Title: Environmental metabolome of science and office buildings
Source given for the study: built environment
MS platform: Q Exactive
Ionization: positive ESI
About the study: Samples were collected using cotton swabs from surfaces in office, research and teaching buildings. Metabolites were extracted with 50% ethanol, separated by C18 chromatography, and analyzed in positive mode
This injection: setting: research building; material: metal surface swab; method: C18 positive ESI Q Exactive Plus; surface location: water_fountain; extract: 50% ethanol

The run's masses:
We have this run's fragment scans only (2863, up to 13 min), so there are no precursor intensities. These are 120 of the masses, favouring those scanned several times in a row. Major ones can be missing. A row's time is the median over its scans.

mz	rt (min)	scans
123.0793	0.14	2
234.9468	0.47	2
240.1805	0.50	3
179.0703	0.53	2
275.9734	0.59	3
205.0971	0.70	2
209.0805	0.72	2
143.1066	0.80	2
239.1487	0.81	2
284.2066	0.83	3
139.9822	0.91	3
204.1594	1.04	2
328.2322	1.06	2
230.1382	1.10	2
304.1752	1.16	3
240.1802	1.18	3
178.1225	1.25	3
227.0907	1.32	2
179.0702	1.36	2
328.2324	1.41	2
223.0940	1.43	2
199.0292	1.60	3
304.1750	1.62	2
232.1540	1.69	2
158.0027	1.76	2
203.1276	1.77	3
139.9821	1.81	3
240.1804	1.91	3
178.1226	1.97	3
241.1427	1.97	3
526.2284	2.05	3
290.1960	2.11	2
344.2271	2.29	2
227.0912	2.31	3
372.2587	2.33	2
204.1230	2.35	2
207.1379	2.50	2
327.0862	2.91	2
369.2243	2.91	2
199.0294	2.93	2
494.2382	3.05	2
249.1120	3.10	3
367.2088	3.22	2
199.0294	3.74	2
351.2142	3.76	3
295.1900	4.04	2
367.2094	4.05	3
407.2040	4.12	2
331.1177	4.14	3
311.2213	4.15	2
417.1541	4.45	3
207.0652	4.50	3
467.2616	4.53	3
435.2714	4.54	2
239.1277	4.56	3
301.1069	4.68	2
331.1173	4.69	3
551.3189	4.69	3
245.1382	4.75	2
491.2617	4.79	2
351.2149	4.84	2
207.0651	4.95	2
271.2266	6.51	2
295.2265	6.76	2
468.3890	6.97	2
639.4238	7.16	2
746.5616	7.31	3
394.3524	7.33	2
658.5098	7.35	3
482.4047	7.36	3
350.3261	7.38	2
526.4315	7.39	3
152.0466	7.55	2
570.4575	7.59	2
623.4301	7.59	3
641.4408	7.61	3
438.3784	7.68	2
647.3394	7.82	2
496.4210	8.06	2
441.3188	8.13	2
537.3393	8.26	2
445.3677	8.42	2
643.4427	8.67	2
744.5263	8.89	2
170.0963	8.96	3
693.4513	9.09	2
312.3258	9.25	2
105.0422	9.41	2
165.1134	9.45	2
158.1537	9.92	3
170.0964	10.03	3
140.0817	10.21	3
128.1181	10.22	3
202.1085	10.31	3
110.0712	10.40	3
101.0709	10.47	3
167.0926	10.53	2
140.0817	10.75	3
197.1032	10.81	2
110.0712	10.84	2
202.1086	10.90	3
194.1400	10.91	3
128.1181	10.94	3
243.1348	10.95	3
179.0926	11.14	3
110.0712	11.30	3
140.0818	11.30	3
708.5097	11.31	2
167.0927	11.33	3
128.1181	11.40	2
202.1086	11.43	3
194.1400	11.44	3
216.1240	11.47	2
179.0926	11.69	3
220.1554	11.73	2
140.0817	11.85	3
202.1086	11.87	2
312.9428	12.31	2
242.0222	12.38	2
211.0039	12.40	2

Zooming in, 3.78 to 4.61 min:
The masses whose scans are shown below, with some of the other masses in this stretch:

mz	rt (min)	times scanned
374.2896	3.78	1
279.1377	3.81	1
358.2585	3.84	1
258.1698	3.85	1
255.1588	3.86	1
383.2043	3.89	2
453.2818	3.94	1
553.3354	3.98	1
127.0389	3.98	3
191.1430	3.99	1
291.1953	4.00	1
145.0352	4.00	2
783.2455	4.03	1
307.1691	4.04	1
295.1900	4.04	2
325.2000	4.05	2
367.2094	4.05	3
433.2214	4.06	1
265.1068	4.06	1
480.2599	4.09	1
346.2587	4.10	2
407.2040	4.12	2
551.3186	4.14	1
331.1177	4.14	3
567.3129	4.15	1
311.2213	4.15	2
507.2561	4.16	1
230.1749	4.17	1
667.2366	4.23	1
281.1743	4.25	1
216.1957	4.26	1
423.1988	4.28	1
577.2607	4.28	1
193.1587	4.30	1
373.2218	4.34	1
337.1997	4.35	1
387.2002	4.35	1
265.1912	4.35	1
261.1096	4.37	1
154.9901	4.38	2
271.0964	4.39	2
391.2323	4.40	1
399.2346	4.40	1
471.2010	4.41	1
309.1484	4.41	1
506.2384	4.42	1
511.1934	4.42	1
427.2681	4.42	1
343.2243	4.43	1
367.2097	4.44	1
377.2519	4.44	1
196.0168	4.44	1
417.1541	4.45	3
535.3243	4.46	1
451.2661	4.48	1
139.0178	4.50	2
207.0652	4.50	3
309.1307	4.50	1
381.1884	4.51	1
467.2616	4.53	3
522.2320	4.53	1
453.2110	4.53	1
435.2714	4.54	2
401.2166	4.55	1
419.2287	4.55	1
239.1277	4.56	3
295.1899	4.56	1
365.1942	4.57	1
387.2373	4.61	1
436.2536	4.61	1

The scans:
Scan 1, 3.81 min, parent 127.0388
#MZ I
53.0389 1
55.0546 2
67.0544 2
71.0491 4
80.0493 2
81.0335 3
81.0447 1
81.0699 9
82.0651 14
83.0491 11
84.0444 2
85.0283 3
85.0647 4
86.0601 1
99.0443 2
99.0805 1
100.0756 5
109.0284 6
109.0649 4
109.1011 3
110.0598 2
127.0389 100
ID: Ion formula C6H7O3+; adduct and structure open.

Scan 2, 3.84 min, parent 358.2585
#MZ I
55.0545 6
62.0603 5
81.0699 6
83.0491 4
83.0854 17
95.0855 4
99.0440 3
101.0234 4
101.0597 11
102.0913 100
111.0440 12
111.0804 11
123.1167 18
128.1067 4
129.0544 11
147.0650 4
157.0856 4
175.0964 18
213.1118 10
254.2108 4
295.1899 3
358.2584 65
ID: Ion formula probably C19H36NO5+.
Fragment ions:
  55.0545 C4H7+
  62.0603 C2H8NO+
  81.0699 C6H9+
  83.0491 C5H7O+
  83.0854 C6H11+
  101.0234 C4H5O3+
  101.0597 C5H9O2+
  102.0913 C5H12NO+
  111.0440 C6H7O2+
  111.0804 C7H11O+
  123.1167 C9H15+
  128.1067 C7H14NO+
  129.0544 C6H9O3+
  147.0650 C6H11O4+
  157.0856 C8H13O3+
  175.0964 C8H15O4+ loss of C11H21NO
  213.1118 C11H17O4+ loss of C8H19NO
  358.2584 C19H36NO5+ (precursor)

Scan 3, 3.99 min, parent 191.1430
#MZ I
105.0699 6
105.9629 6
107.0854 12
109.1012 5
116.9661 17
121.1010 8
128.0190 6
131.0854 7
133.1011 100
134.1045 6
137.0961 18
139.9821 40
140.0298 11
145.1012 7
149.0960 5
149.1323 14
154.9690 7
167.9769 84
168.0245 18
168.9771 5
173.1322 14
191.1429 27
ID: Ion formula C13H19O+; adduct and structure open.

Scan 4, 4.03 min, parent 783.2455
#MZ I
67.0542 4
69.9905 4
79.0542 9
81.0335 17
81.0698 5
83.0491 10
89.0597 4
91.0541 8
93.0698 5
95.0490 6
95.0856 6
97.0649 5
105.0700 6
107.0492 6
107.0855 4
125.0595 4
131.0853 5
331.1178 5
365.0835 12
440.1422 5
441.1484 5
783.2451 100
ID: Ion C37H44NaO17+, likely [M+Na]+ of C37H44O17; structure open. A better scan would help confirm this.
Candidates for C37H44O17 [M+Na]+, with the chance of each:
  COc1cc(C(=O)OCC2OC(Oc3c(OC)cc(C4OCC5C(c6cc(OC)c(O)c(OC)c6)OCC45)cc3OC)C(O)C(O)C2O)cc(OC)c1O (in silico): 15%
  not listed: 85%
Fragment ions:
  67.0542 C5H7+
  79.0542 C6H7+
  81.0335 C5H5O+
  81.0698 C6H9+
  83.0491 C5H7O+
  89.0597 C4H9O2+
  91.0541 C7H7+
  93.0698 C7H9+
  95.0490 C6H7O+
  95.0856 C7H11+
  97.0649 C6H9O+
  105.0700 C8H9+
  107.0492 C7H7O+
  107.0855 C8H11+
  125.0595 C7H9O2+
  131.0853 C10H11+
  331.1178 C18H19O6+
  365.0835 C15H18NaO9+
  440.1422 C22H25NaO8+•
  783.2451 C37H44NaO17+ (precursor)

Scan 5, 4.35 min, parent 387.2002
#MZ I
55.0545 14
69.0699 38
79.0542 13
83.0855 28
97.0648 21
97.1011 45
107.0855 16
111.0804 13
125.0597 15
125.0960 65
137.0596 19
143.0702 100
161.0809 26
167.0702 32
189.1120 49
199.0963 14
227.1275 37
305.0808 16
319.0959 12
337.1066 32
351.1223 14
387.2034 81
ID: Ion C19H31O8+, likely [M+H]+ of C19H30O8; structure open.
Fragment ions:
  55.0545 C4H7+
  69.0699 C5H9+
  79.0542 C6H7+
  83.0855 C6H11+
  97.0648 C6H9O+
  97.1011 C7H13+
  107.0855 C8H11+
  111.0804 C7H11O+
  125.0597 C7H9O2+
  137.0596 C8H9O2+
  143.0702 C7H11O3+
  161.0809 C7H13O4+
  167.0702 C9H11O3+
  189.1120 C9H17O4+ loss of C10H14O4
  199.0963 C10H15O4+ loss of C9H16O4
  227.1275 C12H19O4+ loss of C7H12O4
  387.2034 C19H31O8+ (precursor)

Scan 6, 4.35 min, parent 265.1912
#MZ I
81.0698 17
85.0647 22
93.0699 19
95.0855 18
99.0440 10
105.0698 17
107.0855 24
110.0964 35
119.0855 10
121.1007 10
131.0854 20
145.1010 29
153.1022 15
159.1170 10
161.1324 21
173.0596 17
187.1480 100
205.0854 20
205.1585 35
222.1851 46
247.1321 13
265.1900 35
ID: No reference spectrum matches. Candidate ion formulas, none certain: C15H25N2O2+ 0.80. Assuming C15H25N2O2+: fragment formulas: 222.1851 C14H24NO+, 205.1585 C14H21O+, 187.1480 C14H19+, 161.1324 C12H17+, 159.1170 C12H15+, 153.1022 C8H13N2O+, 145.1010 C11H13+, 131.0854 C10H11+, 119.0855 C9H11+, 110.0964 C7H12N+, 107.0855 C8H11+, 105.0698 C8H9+, 99.0440 C5H7O2+, 95.0855 C7H11+, 93.0699 C7H9+, 85.0647 C5H9O+, 81.0698 C6H9+. Precursor loses HNCO to 222.1851.

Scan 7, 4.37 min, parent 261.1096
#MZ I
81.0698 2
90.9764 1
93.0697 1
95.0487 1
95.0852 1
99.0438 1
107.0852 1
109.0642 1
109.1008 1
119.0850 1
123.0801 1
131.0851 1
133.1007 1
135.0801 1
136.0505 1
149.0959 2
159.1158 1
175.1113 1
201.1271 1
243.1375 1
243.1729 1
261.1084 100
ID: Ion C13H18NaO4+, likely [M+Na]+ of C13H18O4; structure open.
Fragment ions:
  81.0698 C6H9+ loss of C7H9NaO4
  93.0697 C7H9+ loss of C6H9NaO4
  95.0487 C6H7O+ loss of C7H11NaO3
  95.0852 C7H11+ loss of C6H7NaO4
  99.0438 C5H7O2+ loss of C8H11NaO2
  107.0852 C8H11+ loss of C5H7NaO4
  109.0642 C7H9O+ loss of C6H9NaO3
  109.1008 C8H13+ loss of C5H5NaO4
  119.0850 C9H11+ loss of C4H7NaO4
  123.0801 C8H11O+ loss of C5H7NaO3
  131.0851 C10H11+ loss of C3H7NaO4
  133.1007 C10H13+ loss of C3H5NaO4
  135.0801 C9H11O+ loss of C4H7NaO3
  149.0959 C10H13O+ loss of C3H5NaO3
  159.1158 C12H15+ loss of CH3NaO4
  175.1113 C12H15O+ loss of CH3NaO3
  261.1084 C13H18NaO4+ (precursor)

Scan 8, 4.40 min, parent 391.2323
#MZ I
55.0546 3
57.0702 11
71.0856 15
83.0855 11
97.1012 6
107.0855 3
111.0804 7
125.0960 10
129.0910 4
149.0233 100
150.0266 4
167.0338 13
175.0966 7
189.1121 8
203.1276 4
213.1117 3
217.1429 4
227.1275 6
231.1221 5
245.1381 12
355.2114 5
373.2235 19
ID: Ion formula probably C19H35O8+.
Fragment ions:
  57.0702 C4H9+
  71.0856 C5H11+
  83.0855 C6H11+
  97.1012 C7H13+
  111.0804 C7H11O+
  129.0910 C7H13O2+
  149.0233 C8H5O3+
  167.0338 C8H7O4+
  175.0966 C8H15O4+
  189.1121 C9H17O4+
  203.1276 C10H19O4+ loss of C9H16O4
  227.1275 C12H19O4+ loss of C7H16O4
  231.1221 C11H19O5+ loss of C8H16O3
  245.1381 C12H21O5+ loss of C7H14O3
  355.2114 C19H31O6+ loss of 2 H2O

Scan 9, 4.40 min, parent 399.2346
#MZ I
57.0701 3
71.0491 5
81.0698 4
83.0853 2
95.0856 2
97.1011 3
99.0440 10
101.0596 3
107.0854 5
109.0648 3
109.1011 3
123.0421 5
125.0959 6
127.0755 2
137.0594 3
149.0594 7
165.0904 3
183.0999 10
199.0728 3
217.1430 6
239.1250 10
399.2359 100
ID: Ion C19H36NaO7+, likely [M+Na]+ of C19H36O7; structure open.
Fragment ions:
  57.0701 C4H9+
  71.0491 C4H7O+
  81.0698 C6H9+
  83.0853 C6H11+
  95.0856 C7H11+
  97.1011 C7H13+
  99.0440 C5H7O2+
  101.0596 C5H9O2+
  107.0854 C8H11+
  109.0648 C7H9O+
  109.1011 C8H13+
  123.0421 C5H8NaO2+
  127.0755 C7H11O2+
  137.0594 C8H9O2+
  149.0594 C9H9O2+
  165.0904 C10H13O2+
  183.0999 C8H16NaO3+
  217.1430 C11H21O4+ loss of C8H15NaO3
  239.1250 C11H20NaO4+ loss of C8H16O3
  399.2359 C19H36NaO7+ (precursor)

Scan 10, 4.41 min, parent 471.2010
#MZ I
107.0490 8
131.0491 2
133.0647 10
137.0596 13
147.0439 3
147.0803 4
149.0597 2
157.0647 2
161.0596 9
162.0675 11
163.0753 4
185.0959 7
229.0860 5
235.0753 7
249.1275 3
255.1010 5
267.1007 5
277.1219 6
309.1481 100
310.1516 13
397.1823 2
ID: Ion formula probably C26H31O8+.
Fragment ions:
  107.0490 C7H7O+
  133.0647 C9H9O+
  137.0596 C8H9O2+
  147.0803 C10H11O+
  161.0596 C10H9O2+
  162.0675 C10H10O2+•
  163.0753 C10H11O2+
  185.0959 C13H13O+
  229.0860 C14H13O3+
  235.0753 C16H11O2+
  255.1010 C16H15O3+
  267.1007 C17H15O3+
  277.1219 C19H17O2+ loss of C7H14O6
  309.1481 C20H21O3+ loss of C6H10O5

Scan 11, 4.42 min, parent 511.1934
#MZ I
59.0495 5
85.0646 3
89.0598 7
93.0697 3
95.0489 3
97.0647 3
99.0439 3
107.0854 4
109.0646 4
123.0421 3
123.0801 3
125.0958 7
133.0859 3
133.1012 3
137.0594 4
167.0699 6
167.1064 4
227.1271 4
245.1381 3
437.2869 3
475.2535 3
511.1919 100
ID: Ion C26H32NaO9+, likely [M+Na]+ of C26H32O9; structure open. Another ion of the same compound would help confirm this.
Fragment ions:
  59.0495 C3H7O+
  85.0646 C5H9O+
  89.0598 C4H9O2+
  93.0697 C7H9+
  95.0489 C6H7O+
  97.0647 C6H9O+
  99.0439 C5H7O2+
  107.0854 C8H11+
  109.0646 C7H9O+
  123.0421 C5H8NaO2+
  123.0801 C8H11O+
  133.0859 C6H13O3+
  133.1012 C10H13+
  137.0594 C8H9O2+
  167.0699 C9H11O3+
  167.1064 C10H15O2+
  227.1271 C12H19O4+
  245.1381 C12H21O5+
  511.1919 C26H32NaO9+ (precursor)

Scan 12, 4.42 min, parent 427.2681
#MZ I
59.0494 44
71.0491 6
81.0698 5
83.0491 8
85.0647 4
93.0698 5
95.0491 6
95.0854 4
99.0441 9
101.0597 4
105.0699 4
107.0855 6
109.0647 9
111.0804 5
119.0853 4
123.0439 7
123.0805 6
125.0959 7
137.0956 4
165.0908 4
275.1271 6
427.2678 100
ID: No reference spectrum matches. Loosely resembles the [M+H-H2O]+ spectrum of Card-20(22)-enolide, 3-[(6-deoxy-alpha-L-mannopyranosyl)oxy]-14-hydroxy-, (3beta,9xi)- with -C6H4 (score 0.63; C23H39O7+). Candidate ion formulas, none certain: C23H39O7+ 0.80. Assuming C23H39O7+: peaks explained: 165.0908 C10H13O2+, 137.0956 C9H13O+, 123.0805 C8H11O+, 123.0439 C7H7O2+, 119.0853 C9H11+, 111.0804 C7H11O+, 109.0647 C7H9O+, 107.0855 C8H11+, 105.0699 C8H9+, 101.0597 C5H9O2+, 99.0441 C5H7O2+, 95.0854 C7H11+, 95.0491 C6H7O+, 93.0698 C7H9+, 85.0647 C5H9O+, 83.0491 C5H7O+, 81.0698 C6H9+, 71.0491 C4H7O+, 59.0494 C3H7O+.

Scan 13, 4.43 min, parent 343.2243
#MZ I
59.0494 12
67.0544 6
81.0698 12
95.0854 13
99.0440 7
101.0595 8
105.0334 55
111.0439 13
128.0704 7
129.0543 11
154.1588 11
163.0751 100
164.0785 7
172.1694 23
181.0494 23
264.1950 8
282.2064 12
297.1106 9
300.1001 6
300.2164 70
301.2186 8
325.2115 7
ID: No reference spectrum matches. No formula scored well. By mass alone: 172.1694 C10H22NO+, 154.1588 C10H20N+, 129.0543 C6H9O3+, 128.0704 C6H10NO2+, 111.0439 C6H7O2+, 101.0595 C5H9O2+, 99.0440 C5H7O2+, 95.0854 C7H11+, 81.0698 C6H9+, 67.0544 C5H7+, 59.0494 C3H7O+.

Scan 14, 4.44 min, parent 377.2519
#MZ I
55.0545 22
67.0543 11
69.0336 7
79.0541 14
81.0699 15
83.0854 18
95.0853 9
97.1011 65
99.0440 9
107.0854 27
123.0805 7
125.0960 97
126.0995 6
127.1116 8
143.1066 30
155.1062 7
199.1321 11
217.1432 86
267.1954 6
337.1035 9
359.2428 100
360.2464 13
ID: Elutes with scan 9, and the two masses fit one molecule, C19H36O7, as [M+Na]+ there and [M+H]+ here. The ion is then C19H37O7+.
Fragment ions:
  55.0545 C4H7+
  67.0543 C5H7+
  69.0336 C4H5O+
  79.0541 C6H7+
  81.0699 C6H9+
  83.0854 C6H11+
  95.0853 C7H11+
  97.1011 C7H13+
  99.0440 C5H7O2+
  107.0854 C8H11+
  123.0805 C8H11O+
  127.1116 C8H15O+
  143.1066 C8H15O2+
  155.1062 C9H15O2+
  199.1321 C11H19O3+ loss of C8H18O4
  217.1432 C11H21O4+ loss of C8H16O3
  267.1954 C16H27O3+
  359.2428 C19H35O6+ loss of H2O

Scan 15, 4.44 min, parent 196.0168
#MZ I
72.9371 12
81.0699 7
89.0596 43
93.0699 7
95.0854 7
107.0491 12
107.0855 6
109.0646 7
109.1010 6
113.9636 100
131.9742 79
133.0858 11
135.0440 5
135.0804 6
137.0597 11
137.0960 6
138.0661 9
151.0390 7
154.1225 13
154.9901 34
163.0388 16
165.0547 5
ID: Probably not a sample metabolite as such: iron adduct ion, FeC6H10N3O+.

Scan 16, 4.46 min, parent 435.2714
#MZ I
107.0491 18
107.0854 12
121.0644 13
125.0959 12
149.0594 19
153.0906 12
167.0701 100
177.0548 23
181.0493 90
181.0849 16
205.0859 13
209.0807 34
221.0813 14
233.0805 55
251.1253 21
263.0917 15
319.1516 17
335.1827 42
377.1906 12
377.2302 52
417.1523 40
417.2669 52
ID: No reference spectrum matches. No formula scored well. By mass alone: 121.0644 C8H9O+, 107.0854 C8H11+, 107.0491 C7H7O+.

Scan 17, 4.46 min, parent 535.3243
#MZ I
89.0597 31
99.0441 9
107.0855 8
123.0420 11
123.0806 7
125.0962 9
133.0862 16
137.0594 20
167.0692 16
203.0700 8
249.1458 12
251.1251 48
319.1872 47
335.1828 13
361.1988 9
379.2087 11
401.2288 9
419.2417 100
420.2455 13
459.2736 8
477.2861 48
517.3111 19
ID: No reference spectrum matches. Candidate ion formulas, none certain: C28H48NaO8+ 0.33. By mass alone: 133.0862 C6H13O3+, 123.0806 C8H11O+, 107.0855 C8H11+, 99.0441 C5H7O2+, 89.0597 C4H9O2+.

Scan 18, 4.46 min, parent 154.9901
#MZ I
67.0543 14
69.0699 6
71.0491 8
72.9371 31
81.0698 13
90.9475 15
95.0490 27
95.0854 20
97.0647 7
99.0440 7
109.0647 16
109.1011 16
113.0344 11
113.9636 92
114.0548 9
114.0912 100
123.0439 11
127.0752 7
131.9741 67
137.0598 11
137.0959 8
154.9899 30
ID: Probably not a sample metabolite as such: iron adduct ion, FeC4H7N2O+. A better scan would help confirm this.

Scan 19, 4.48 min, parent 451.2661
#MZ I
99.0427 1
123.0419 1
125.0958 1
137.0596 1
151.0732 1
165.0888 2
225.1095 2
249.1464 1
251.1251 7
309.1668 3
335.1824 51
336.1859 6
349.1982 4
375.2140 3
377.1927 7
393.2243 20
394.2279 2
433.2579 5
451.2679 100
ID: Ion formula probably C23H40NaO7+. A better scan would help confirm this.
Fragment ions:
  225.1095 C10H18NaO4+
  251.1251 C12H20NaO4+
  309.1668 C15H26NaO5+ loss of C8H14O2
  335.1824 C17H28NaO5+ loss of C6H12O2
  349.1982 C18H30NaO5+ loss of C5H10O2
  375.2140 C20H32NaO5+ loss of C3H8O2
  377.1927 C19H30NaO6+ loss of C4H10O
  393.2243 C20H34NaO6+ loss of C3H6O
  451.2679 C23H40NaO7+ (precursor)

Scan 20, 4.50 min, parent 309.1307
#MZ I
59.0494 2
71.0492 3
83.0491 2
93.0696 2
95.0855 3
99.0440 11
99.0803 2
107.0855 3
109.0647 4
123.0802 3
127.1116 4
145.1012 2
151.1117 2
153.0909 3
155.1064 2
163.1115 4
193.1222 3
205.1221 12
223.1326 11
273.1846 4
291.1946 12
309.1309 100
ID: Ion formula probably C14H22NaO6+. Another ion of the same compound would help confirm this.
Fragment ions:
  59.0494 C3H7O+
  71.0492 C4H7O+
  83.0491 C5H7O+
  93.0696 C7H9+
  95.0855 C7H11+
  99.0440 C5H7O2+
  99.0803 C6H11O+
  107.0855 C8H11+
  109.0647 C7H9O+
  123.0802 C8H11O+ loss of C6H11NaO5
  127.1116 C8H15O+ loss of C6H7NaO5
  145.1012 C11H13+
  151.1117 C10H15O+ loss of C4H7NaO5
  153.0909 C9H13O2+ loss of C5H9NaO4
  155.1064 C9H15O2+ loss of C5H7NaO4
  163.1115 C11H15O+ loss of C3H7NaO5
  193.1222 C12H17O2+ loss of C2H5NaO4
  205.1221 C13H17O2+
  223.1326 C13H19O3+ loss of CH3NaO3
  309.1309 C14H22NaO6+ (precursor)

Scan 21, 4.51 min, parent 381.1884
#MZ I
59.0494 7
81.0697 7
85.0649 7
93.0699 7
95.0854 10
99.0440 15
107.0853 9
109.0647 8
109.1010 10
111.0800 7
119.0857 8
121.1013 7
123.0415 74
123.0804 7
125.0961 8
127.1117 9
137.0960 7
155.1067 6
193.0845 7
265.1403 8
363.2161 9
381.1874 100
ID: Ion formula probably C18H30NaO7+. Another ion of the same compound would help confirm this.
Fragment ions:
  59.0494 C3H7O+
  81.0697 C6H9+
  85.0649 C5H9O+
  93.0699 C7H9+
  95.0854 C7H11+
  99.0440 C5H7O2+
  107.0853 C8H11+
  109.0647 C7H9O+
  109.1010 C8H13+
  111.0800 C7H11O+
  119.0857 C9H11+
  123.0415 C5H8NaO2+
  123.0804 C8H11O+
  127.1117 C8H15O+
  137.0960 C9H13O+
  155.1067 C9H15O2+
  265.1403 C13H22NaO4+ loss of C5H8O3
  381.1874 C18H30NaO7+ (precursor)

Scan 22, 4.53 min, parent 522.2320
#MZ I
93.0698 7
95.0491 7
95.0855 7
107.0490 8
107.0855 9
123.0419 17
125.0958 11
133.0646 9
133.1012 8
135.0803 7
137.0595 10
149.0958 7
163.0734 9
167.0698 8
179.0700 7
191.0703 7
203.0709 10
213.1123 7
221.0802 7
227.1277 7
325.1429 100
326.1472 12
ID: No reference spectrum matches. No formula scored well. By mass alone: 149.0958 C10H13O+, 135.0803 C9H11O+, 133.1012 C10H13+, 107.0855 C8H11+, 107.0490 C7H7O+, 95.0855 C7H11+, 95.0491 C6H7O+, 93.0698 C7H9+.

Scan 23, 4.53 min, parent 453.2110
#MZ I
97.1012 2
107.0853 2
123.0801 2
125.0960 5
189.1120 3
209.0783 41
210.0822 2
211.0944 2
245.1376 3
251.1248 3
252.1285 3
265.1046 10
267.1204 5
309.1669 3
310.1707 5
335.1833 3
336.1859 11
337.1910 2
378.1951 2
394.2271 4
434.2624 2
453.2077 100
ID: Ion formula probably C21H34NaO9+.
Fragment ions:
  97.1012 C7H13+
  107.0853 C8H11+
  189.1120 C9H17O4+
  209.0783 C9H14NaO4+
  211.0944 C9H16NaO4+
  245.1376 C12H21O5+
  251.1248 C12H20NaO4+
  265.1046 C12H18NaO5+ loss of C9H16O4
  267.1204 C12H20NaO5+ loss of C9H14O4
  309.1669 C15H26NaO5+ loss of C6H8O4
  335.1833 C17H28NaO5+ loss of C4H6O4
  453.2077 C21H34NaO9+ (precursor)

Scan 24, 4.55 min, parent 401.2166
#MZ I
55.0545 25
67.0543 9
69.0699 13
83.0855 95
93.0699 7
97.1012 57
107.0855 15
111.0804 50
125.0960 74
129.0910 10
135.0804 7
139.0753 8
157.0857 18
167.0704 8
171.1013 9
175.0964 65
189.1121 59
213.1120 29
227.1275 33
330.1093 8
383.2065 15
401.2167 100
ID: Ion formula probably C20H33O8+.
Fragment ions:
  55.0545 C4H7+
  67.0543 C5H7+
  69.0699 C5H9+
  83.0855 C6H11+
  93.0699 C7H9+
  97.1012 C7H13+
  107.0855 C8H11+
  111.0804 C7H11O+
  129.0910 C7H13O2+
  135.0804 C9H11O+
  139.0753 C8H11O2+
  157.0857 C8H13O3+
  167.0704 C9H11O3+
  171.1013 C9H15O3+
  175.0964 C8H15O4+
  189.1121 C9H17O4+
  213.1120 C11H17O4+ loss of C9H16O4
  227.1275 C12H19O4+ loss of C8H14O4
  383.2065 C20H31O7+ loss of H2O
  401.2167 C20H33O8+ (precursor)

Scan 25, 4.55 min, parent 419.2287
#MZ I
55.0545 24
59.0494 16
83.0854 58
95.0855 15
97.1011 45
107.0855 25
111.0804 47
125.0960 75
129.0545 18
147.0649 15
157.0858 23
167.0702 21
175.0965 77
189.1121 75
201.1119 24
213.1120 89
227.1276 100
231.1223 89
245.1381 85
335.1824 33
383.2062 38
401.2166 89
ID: Ion formula probably C20H35O9+.
Fragment ions:
  55.0545 C4H7+
  59.0494 C3H7O+
  83.0854 C6H11+
  95.0855 C7H11+
  97.1011 C7H13+
  107.0855 C8H11+
  111.0804 C7H11O+
  129.0545 C6H9O3+
  147.0649 C6H11O4+
  157.0858 C8H13O3+
  167.0702 C9H11O3+
  175.0965 C8H15O4+
  189.1121 C9H17O4+
  201.1119 C10H17O4+
  213.1120 C11H17O4+
  227.1276 C12H19O4+ loss of C8H16O5
  231.1223 C11H19O5+ loss of C9H16O4
  245.1381 C12H21O5+ loss of C8H14O4
  383.2062 C20H31O7+ loss of 2 H2O
  401.2166 C20H33O8+ loss of H2O

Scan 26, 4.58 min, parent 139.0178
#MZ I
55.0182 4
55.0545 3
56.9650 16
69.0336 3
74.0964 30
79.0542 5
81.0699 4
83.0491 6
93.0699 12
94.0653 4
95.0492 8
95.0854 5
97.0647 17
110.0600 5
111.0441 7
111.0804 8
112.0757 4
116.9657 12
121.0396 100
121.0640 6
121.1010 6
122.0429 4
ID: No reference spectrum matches. No formula scored well.

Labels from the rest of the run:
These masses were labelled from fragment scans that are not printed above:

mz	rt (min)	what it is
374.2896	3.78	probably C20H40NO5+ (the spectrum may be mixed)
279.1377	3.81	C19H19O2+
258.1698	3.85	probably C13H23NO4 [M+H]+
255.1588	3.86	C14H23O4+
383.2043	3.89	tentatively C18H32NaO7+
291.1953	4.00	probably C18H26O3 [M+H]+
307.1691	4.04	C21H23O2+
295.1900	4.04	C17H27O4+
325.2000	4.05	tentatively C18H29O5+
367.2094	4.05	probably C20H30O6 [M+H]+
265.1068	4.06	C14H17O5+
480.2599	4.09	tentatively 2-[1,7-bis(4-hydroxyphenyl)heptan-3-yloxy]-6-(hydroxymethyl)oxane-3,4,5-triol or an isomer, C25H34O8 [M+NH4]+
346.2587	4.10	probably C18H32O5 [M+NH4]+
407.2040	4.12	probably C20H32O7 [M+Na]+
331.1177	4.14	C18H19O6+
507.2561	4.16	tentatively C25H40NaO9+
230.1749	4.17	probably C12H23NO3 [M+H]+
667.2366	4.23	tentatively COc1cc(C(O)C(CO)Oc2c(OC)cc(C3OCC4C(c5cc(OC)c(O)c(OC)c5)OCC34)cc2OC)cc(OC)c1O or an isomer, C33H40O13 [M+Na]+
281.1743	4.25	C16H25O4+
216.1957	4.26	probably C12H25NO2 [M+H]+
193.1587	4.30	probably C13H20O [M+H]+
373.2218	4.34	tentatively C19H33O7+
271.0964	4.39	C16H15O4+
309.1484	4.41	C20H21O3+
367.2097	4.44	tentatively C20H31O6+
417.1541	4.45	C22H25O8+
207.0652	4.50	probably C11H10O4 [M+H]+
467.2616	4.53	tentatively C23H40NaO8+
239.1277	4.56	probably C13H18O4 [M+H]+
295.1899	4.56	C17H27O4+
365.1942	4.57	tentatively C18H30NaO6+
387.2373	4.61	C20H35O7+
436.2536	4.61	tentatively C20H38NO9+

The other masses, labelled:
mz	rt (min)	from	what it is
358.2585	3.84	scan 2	tentatively C19H36NO5+
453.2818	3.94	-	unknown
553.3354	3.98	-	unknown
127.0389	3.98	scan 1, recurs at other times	probably C6H7O3+ (perhaps background, or a peak's tail)
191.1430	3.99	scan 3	probably C13H19O+
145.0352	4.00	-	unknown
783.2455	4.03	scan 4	probably C37H44O17 [M+Na]+
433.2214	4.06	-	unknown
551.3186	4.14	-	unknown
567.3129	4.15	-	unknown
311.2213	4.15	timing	probably [M+H-H2O]+ of the molecule that gives 346.2587 (C18H32O5)
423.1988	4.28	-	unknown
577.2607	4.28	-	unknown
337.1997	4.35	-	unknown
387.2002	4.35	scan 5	probably C19H30O8 [M+H]+
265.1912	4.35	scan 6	unknown
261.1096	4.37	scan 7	probably C13H18O4 [M+Na]+
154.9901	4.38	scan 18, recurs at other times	probably an iron adduct ion (perhaps background, or a peak's tail)
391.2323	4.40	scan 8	tentatively C19H35O8+
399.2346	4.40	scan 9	probably C19H36O7 [M+Na]+
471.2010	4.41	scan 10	tentatively C26H31O8+
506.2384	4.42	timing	probably [M+NH4]+ of the molecule that gives 511.1934 (C26H32O9)
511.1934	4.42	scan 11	probably C26H32O9 [M+Na]+
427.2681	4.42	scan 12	unknown
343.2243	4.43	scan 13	unknown
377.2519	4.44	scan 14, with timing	probably [M+H]+ of the molecule that gives 399.2346 (C19H36O7)
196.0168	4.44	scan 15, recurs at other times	probably an iron adduct ion (perhaps background, or a peak's tail)
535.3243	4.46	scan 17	unknown
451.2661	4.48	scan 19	tentatively C23H40NaO7+
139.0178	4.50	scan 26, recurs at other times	unknown (perhaps background, or a peak's tail)
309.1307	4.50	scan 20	tentatively C14H22NaO6+
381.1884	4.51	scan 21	tentatively C18H30NaO7+
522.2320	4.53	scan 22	unknown
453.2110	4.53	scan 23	tentatively C21H34NaO9+
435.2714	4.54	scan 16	unknown
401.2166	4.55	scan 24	tentatively C20H33O8+
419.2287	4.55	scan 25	tentatively C20H35O9+

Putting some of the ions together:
- At 4.10 min, 2 masses probably come from one molecule, C18H32O5: 346.2587 [M+NH4]+ and 311.2213 [M+H-H2O]+.
- At 4.40 min, 2 masses probably come from one molecule, C19H36O7: 399.2346 [M+Na]+ and 377.2519 [M+H]+.
- At 4.42 min, 2 masses probably come from one molecule, C26H32O9: 511.1934 [M+Na]+ and 506.2384 [M+NH4]+.